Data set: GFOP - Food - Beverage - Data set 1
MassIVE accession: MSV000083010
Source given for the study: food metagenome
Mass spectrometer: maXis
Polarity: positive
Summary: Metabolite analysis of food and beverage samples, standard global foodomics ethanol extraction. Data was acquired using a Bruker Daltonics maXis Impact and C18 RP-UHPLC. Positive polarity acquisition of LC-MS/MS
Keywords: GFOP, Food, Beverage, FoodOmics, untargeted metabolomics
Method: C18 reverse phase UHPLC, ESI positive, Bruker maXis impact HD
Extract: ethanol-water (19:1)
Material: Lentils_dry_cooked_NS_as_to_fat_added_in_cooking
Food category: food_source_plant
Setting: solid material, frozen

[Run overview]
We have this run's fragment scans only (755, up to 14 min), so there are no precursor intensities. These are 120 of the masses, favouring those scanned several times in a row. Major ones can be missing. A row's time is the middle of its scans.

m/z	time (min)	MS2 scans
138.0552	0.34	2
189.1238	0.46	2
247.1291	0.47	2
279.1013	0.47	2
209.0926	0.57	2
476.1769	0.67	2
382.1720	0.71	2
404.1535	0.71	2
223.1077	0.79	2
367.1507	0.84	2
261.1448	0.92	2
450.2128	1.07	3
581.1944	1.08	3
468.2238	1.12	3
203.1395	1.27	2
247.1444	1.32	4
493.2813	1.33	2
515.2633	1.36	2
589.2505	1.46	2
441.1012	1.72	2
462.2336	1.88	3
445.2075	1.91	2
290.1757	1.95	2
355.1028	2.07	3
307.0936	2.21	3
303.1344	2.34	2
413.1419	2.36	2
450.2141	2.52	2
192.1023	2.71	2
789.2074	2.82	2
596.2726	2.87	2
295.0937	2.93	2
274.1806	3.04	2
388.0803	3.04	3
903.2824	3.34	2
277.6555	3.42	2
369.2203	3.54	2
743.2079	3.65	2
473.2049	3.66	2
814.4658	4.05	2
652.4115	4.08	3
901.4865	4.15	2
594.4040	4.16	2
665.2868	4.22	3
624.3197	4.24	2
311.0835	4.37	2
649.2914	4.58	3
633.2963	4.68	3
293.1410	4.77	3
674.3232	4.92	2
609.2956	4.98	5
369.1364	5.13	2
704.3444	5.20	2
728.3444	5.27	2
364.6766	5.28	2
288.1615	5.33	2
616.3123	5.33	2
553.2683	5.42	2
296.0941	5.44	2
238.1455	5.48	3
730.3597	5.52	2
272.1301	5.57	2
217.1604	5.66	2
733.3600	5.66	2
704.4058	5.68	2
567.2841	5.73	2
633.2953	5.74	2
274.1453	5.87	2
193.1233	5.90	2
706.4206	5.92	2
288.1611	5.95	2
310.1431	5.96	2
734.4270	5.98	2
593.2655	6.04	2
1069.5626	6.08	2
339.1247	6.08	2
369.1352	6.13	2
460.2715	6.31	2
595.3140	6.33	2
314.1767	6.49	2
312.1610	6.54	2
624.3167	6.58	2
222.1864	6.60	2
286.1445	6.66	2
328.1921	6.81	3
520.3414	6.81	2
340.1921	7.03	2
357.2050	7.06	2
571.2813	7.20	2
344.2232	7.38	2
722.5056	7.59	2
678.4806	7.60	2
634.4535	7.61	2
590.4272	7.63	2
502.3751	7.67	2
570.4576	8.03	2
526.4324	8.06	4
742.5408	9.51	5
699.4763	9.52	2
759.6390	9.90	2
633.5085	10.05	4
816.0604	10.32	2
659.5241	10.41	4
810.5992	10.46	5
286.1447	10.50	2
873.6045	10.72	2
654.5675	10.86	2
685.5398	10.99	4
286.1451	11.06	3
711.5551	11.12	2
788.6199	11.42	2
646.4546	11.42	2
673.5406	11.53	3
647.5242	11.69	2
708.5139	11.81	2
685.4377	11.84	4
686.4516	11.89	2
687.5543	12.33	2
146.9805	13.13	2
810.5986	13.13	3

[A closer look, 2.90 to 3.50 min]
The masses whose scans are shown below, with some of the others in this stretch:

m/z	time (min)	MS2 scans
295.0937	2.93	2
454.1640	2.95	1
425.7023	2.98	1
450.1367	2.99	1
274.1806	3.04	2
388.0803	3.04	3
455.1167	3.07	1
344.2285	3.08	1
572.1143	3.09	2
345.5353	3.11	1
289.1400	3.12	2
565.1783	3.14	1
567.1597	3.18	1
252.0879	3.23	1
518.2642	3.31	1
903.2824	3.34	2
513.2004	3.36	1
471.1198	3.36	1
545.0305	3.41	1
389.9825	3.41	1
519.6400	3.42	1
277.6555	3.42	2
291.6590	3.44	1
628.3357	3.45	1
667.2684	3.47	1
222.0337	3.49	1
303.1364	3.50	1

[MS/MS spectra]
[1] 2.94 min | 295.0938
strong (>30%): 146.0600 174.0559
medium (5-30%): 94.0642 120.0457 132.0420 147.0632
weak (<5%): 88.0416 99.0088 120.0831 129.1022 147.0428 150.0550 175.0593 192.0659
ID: Likely formula C13H14N2O6 ([M+H]+, ion C13H15N2O6+). Estimated probability 1.00.
Peak formulas, by exact mass: 192.0659 C10H10NO3+ (loss of C3H5NO3); 174.0559 C10H8NO2+ (loss of C3H7NO4); 150.0550 C8H8NO2+ (loss of C5H7NO4); 146.0600 C9H8NO+ (loss of C4H7NO5); 120.0457 C7H6NO+ (loss of C6H9NO5); 94.0642 C6H8N+
Chance of each structure for C13H14N2O6 [M+H]+: Nc1ccccc1C(=O)CC(NC(=O)CC(=O)O)C(=O)O (in silico) 0.17; other 0.83

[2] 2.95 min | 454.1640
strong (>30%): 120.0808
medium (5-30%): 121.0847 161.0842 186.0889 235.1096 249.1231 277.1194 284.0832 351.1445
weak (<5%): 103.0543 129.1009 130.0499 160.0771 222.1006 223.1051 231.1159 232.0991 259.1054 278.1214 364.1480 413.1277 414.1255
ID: Likely formula C20H27N3O7S ([M+H]+, ion C20H28N3O7S+). Estimated probability 0.82.
Peak formulas, by exact mass: 277.1194 C14H17N2O4+ (loss of C6H11NO3S); 249.1231 C13H17N2O3+; 186.0889 C7H12N3O3+; 120.0808 C8H10N+
Chance of each structure for C20H27N3O7S [M+H]+: C=CC[S+]([O-])CC(NC(=O)C(Cc1ccccc1)NC(=O)CCC(N)C(=O)O)C(=O)O (in silico) 0.16; other 0.84

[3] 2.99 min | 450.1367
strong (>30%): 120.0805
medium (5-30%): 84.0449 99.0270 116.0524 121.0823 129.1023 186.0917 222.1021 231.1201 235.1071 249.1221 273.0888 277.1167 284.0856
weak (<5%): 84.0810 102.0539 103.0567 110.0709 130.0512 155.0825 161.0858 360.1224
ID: Best ion formula, uncertain: C19H25NNaO10+. This scan alone may not settle the call. Estimated probability 0.66.
Peak formulas, by exact mass: 84.0449 C4H6NO+
Chance of each structure for C19H25NO10 [M+Na]+: Vicianin, N#CC(OC1OC(COC2OCC(O)C(O)C2O)C(O)C(O)C1O)c1ccccc1 0.27; OCC1(O)COC(OCC2OC(Oc3c[nH]c4ccccc34)C(O)C(O)C2O)C1O 0.03; other 0.70

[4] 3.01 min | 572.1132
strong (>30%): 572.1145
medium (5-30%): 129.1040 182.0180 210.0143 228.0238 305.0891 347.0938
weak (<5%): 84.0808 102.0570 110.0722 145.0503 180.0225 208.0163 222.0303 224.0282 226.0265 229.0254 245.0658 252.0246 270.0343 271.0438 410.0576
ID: Precursor loses C6H10O5 to 410.0576. Fragments with one fitting formula: 102.0570 C4H8NO2+, 84.0808 C5H10N+. Formula candidates: C18H27N3O16P+, score 0.12.

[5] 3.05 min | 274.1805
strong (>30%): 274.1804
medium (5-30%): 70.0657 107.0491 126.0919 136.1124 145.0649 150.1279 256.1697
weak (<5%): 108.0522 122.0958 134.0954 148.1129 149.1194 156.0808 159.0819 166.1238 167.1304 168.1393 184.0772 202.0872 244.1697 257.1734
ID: Likely formula C17H23NO2 ([M+H]+, ion C17H24NO2+). Estimated probability 0.74.
Peak formulas, by exact mass: 274.1804 C17H24NO2+ precursor; 256.1697 C17H22NO+ (loss of H2O); 244.1697 C16H22NO+ (loss of CH2O); 202.0872 C12H12NO2+ (loss of C5H12); 168.1393 C10H18NO+ (loss of C7H6O); 166.1238 C10H16NO+ (loss of C7H8O); 159.0819 C11H11O+ (loss of C6H13NO); 156.0808 C11H10N+ (loss of C6H14O2); 150.1279 C10H16N+ (loss of C7H8O2); 148.1129 C10H14N+ (loss of C7H10O2); 145.0649 C10H9O+ (loss of C7H15NO); 136.1124 C9H14N+ (loss of C8H10O2); 134.0954 C9H12N+ (loss of C8H12O2); 126.0919 C7H12NO+ (loss of C10H12O); 122.0958 C8H12N+ (loss of C9H12O2); 107.0491 C7H7O+ (loss of C10H17NO); 70.0657 C4H8N+

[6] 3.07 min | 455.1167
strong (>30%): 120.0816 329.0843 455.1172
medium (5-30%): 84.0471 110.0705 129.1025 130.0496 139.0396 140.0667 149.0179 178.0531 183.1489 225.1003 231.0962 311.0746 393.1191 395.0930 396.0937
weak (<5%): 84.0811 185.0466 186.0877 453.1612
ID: Precursor loses C2H4O2 to 395.0930. Fragments with one fitting formula: 120.0816 C8H10N+, 84.0811 C5H10N+. Commonly read as 120.0816 (phenylalanine immonium), though other structures fit.

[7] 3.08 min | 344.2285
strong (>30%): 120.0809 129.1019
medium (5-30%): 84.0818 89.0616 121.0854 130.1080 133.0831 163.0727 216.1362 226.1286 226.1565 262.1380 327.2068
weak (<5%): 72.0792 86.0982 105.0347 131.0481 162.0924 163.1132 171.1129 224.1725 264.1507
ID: The ion is C14H34NO8+. Estimated probability 0.97. Class: Organooxygen compounds. This scan alone may not settle the call.
Peak formulas, by exact mass: 226.1286 C8H20NO6+ (loss of C6H14O2); 163.1132 C11H15O+; 162.0924 C10H12NO+; 131.0481 C9H7O+; 105.0347 C7H5O+; 89.0616 C4H9O2+

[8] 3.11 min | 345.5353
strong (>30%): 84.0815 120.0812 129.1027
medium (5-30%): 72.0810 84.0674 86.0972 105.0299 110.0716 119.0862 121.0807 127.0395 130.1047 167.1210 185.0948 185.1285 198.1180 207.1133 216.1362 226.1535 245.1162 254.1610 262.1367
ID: Fragments with one fitting formula: 86.0972 C5H12N+, 84.0815 C5H10N+, 72.0810 C4H10N+. Commonly read as 84.0815 (lysine or pipecolate immonium), though other structures fit.

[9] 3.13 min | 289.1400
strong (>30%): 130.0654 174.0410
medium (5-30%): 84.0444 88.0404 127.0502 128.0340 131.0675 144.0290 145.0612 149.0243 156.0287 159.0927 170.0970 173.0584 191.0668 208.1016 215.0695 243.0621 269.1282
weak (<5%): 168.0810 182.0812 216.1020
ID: Likely formula C12H20N2O6 ([M+H]+, ion C12H21N2O6+). Estimated probability 0.90.
Peak formulas, by exact mass: 215.0695 C8H11N2O5+ (loss of C4H10O); 191.0668 C6H11N2O5+ (loss of C6H10O); 182.0812 C9H12NO3+ (loss of C3H9NO3); 174.0410 C6H8NO5+ (loss of C6H13NO); 173.0584 C11H9O2+; 159.0927 C10H11N2+; 156.0287 C6H6NO4+ (loss of C6H15NO2); 149.0243 C8H5O3+; 145.0612 C5H9N2O3+ (loss of C7H12O3); 144.0290 C5H6NO4+ (loss of C7H15NO2); 130.0654 C9H8N+; 128.0340 C5H6NO3+ (loss of C7H15NO3); 127.0502 C5H7N2O2+ (loss of C7H14O4); 88.0404 C3H6NO2+; 84.0444 C4H6NO+

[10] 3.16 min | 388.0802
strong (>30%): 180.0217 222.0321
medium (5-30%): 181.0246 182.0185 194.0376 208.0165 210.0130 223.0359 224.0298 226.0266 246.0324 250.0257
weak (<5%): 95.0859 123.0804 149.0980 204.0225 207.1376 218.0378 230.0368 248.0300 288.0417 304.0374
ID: Likely formula C16H18ClNO8 ([M+H]+, ion C16H19ClNO8+). Estimated probability 0.95.
Peak formulas, by exact mass: 250.0257 C12H9ClNO3+ (loss of C4H10O5); 246.0324 C13H9ClNO2+; 226.0266 C10H9ClNO3+ (loss of C6H10O5); 222.0321 C11H9ClNO2+ (loss of C5H10O6); 208.0165 C10H7ClNO2+ (loss of C6H12O6); 207.1376 C13H19O2+ (loss of C3ClNO6); 194.0376 C10H9ClNO+ (loss of C6H10O7); 180.0217 C9H7ClNO+; 149.0980 C10H13O+

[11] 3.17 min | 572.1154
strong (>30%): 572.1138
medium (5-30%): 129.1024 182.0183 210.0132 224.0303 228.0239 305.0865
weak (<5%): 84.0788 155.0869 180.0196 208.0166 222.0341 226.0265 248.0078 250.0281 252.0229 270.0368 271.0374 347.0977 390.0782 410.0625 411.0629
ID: Precursor loses C6H10O5 to 410.0625, C12H20O10 to 248.0078. Formula candidates: C18H27N3O16P+, score 0.09.

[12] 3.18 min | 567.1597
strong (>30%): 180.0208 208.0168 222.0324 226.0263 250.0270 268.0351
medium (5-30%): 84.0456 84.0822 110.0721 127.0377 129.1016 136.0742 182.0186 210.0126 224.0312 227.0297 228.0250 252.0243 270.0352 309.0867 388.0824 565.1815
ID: Fragments with one fitting formula: 84.0822 C5H10N+, 84.0456 C4H6NO+.

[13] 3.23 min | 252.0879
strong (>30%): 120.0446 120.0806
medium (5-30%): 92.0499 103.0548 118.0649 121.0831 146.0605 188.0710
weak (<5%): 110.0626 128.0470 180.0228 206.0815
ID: Likely formula C12H13NO5 ([M+H]+, ion C12H14NO5+). Estimated probability 0.97.
Peak formulas, by exact mass: 188.0710 C11H10NO2+ (loss of CH2O2 + H2O); 146.0605 C9H8NO+ (loss of C3H6O4); 120.0806 C8H10N+ (loss of C4H4O5); 120.0446 C7H6NO+ (loss of C5H8O4); 118.0649 C8H8N+ (loss of C4H6O5); 103.0548 C8H7+ (loss of C4H7NO5); 92.0499 C6H6N+ (loss of C6H8O5)

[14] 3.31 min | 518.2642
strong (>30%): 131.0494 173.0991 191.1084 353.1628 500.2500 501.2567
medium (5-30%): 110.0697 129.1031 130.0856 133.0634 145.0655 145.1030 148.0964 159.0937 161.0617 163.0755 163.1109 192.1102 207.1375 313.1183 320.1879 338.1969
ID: Precursor loses H2O to 500.2500, C6H12O6 to 338.1969. Fragments with one fitting formula: 148.0964 C6H14NO3+. Formula candidates: C28H37N3NaO5+, score 0.15.

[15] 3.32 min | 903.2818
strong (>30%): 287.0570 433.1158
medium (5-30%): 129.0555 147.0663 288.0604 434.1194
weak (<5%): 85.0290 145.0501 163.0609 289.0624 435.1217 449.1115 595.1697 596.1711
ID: Likely formula C39H50O24 ([M+H]+, ion C39H51O24+). Estimated probability 0.99.
Peak formulas, by exact mass: 287.0570 C15H11O6+; 147.0663 C6H11O4+; 129.0555 C6H9O3+
Chance of each structure for C39H50O24 [M+H]+: CC1OC(Oc2c(-c3ccc(O)cc3)oc3cc(OC4OC(C)C(O)C(O)C4OC4OC(CO)C(O)C(O)C4OC4OC(CO)C(O)C(O)C4O)cc(O)c3c2=O)C(O)C(O)C1O 0.14; CC1OC(OCC2OC(Oc3c(-c4ccc(O)cc4)oc4cc(OC5OC(C)C(O)C(O)C5O)cc(O)c4c3=O)C(OC3OC(CO)C(O)C(O)C3O)C(O)C2O)C(O)C(O)C1O 0.08; CC1OC(Oc2cc(O)c3c(=O)c(OC4OC(CO)C(O)C(O)C4OC4OC(C)C(O)C(OC5OC(CO)C(O)C(O)C5O)C4O)c(-c4ccc(O)cc4)oc3c2)C(O)C(O)C1O (in silico) 0.07; other 0.71

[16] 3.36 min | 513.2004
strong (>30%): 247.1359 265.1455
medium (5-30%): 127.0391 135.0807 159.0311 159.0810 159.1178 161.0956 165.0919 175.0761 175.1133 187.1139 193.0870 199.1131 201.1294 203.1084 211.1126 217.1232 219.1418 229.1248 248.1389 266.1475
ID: Likely formula C24H32O12 ([M+H]+, ion C24H33O12+). Estimated probability 0.84.
Peak formulas, by exact mass: 265.1455 C15H21O4+; 247.1359 C15H19O3+; 229.1248 C15H17O2+; 217.1232 C14H17O2+; 211.1126 C15H15O+; 203.1084 C13H15O2+; 201.1294 C14H17O+; 199.1131 C14H15O+; 193.0870 C11H13O3+; 187.1139 C13H15O+; 175.1133 C12H15O+; 175.0761 C11H11O2+; 165.0919 C10H13O2+; 161.0956 C11H13O+; 159.1178 C12H15+; 159.0810 C11H11O+; 159.0311 C6H7O5+; 135.0807 C9H11O+; 127.0391 C6H7O3+

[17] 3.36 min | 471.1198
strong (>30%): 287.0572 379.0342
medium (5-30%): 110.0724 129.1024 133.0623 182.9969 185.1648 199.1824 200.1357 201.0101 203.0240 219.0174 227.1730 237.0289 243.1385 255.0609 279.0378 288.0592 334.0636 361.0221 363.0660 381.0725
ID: Likely iron adduct ion: FeC16H31O12+. Estimated probability 0.71.

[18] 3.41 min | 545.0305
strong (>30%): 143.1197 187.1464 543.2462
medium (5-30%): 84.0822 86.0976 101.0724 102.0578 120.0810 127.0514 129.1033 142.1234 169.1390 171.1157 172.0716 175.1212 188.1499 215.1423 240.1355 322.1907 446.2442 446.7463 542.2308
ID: Fragments with one fitting formula: 101.0724 C4H9N2O+, 86.0976 C5H12N+, 84.0822 C5H10N+. Commonly read as 86.0976 (leucine or isoleucine immonium), though other structures fit.

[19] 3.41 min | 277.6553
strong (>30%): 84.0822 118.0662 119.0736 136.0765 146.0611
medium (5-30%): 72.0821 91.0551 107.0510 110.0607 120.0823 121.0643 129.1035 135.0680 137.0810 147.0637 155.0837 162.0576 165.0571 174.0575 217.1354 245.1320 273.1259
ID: Fragments with one fitting formula: 72.0821 C4H10N+.

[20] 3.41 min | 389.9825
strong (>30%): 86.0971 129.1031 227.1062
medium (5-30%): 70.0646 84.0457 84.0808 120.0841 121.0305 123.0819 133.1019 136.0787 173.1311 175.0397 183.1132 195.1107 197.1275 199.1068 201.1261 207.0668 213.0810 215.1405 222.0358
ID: Fragments with one fitting formula: 86.0971 C5H12N+, 84.0808 C5H10N+, 84.0457 C4H6NO+, 70.0646 C4H8N+. Commonly read as 86.0971 (leucine or isoleucine immonium), 84.0808 (lysine or pipecolate immonium), 84.0457 (glutamate or glutamine fragment), though other structures fit.

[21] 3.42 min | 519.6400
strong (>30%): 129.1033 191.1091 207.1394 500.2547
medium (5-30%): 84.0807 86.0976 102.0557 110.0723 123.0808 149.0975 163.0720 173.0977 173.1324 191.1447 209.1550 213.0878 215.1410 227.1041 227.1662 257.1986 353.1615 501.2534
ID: Fragments with one fitting formula: 102.0557 C4H8NO2+, 86.0976 C5H12N+, 84.0807 C5H10N+. Commonly read as 86.0976 (leucine or isoleucine immonium), 84.0807 (lysine or pipecolate immonium), though other structures fit.

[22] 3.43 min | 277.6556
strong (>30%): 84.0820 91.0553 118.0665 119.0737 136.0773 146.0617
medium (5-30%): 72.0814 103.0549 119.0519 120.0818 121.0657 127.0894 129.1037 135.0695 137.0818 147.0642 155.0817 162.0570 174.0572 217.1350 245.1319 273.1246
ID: Fragments with one fitting formula: 72.0814 C4H10N+.

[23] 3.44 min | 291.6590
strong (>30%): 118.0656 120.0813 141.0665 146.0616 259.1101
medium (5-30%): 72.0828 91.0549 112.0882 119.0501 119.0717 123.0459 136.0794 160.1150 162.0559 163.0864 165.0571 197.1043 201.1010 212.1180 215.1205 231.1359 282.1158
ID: Fragments with one fitting formula: 91.0549 C7H7+, 72.0828 C4H10N+. Commonly read as 91.0549 (benzyl or tropylium), though other structures fit.

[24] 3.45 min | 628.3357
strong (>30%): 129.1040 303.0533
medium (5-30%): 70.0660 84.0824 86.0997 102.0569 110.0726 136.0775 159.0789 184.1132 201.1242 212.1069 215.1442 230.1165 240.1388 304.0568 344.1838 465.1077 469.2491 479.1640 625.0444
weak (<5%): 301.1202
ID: Likely formula C27H45N7O10 ([M+H]+, ion C27H46N7O10+). This scan alone may not settle the call. Estimated probability 0.87.
Peak formulas, by exact mass: 240.1388 C16H18NO+; 215.1442 C15H19O+; 212.1069 C14H14NO+; 201.1242 C9H17N2O3+; 184.1132 C13H14N+; 136.0775 C8H10NO+; 129.1040 C6H13N2O+; 110.0726 C5H8N3+; 102.0569 C4H8NO2+; 84.0824 C5H10N+; 70.0660 C4H8N+

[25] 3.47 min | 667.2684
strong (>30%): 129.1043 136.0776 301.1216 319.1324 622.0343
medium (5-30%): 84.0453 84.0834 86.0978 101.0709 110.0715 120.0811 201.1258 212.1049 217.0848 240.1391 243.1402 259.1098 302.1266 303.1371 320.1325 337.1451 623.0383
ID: Fragments with one fitting formula: 129.1043 C6H13N2O+, 101.0709 C4H9N2O+, 86.0978 C5H12N+, 84.0453 C4H6NO+. Commonly read as 86.0978 (leucine or isoleucine immonium), 84.0453 (glutamate or glutamine fragment), though other structures fit.

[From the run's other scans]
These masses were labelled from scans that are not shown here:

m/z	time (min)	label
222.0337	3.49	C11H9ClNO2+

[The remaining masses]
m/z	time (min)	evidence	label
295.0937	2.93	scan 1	probably C13H14N2O6 [M+H]+
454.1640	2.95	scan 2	probably C20H27N3O7S [M+H]+
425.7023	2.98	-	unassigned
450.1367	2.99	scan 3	tentatively C19H25NNaO10+
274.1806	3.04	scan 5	probably C17H23NO2 [M+H]+
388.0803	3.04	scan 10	probably C16H18ClNO8 [M+H]+
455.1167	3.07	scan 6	unassigned
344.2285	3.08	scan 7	probably C14H34NO8+
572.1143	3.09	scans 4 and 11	unassigned
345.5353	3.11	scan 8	unassigned
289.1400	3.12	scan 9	probably C12H20N2O6 [M+H]+
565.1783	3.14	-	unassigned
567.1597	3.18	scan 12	unassigned
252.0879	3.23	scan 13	probably C12H13NO5 [M+H]+
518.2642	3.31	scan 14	unassigned
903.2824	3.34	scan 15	probably C39H50O24 [M+H]+
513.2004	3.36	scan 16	probably C24H32O12 [M+H]+
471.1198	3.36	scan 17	probably an iron adduct ion
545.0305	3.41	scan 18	unassigned
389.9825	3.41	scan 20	unassigned
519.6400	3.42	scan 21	unassigned
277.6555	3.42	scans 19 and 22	unassigned
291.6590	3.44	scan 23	unassigned
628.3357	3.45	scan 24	probably C27H45N7O10 [M+H]+
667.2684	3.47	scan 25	unassigned
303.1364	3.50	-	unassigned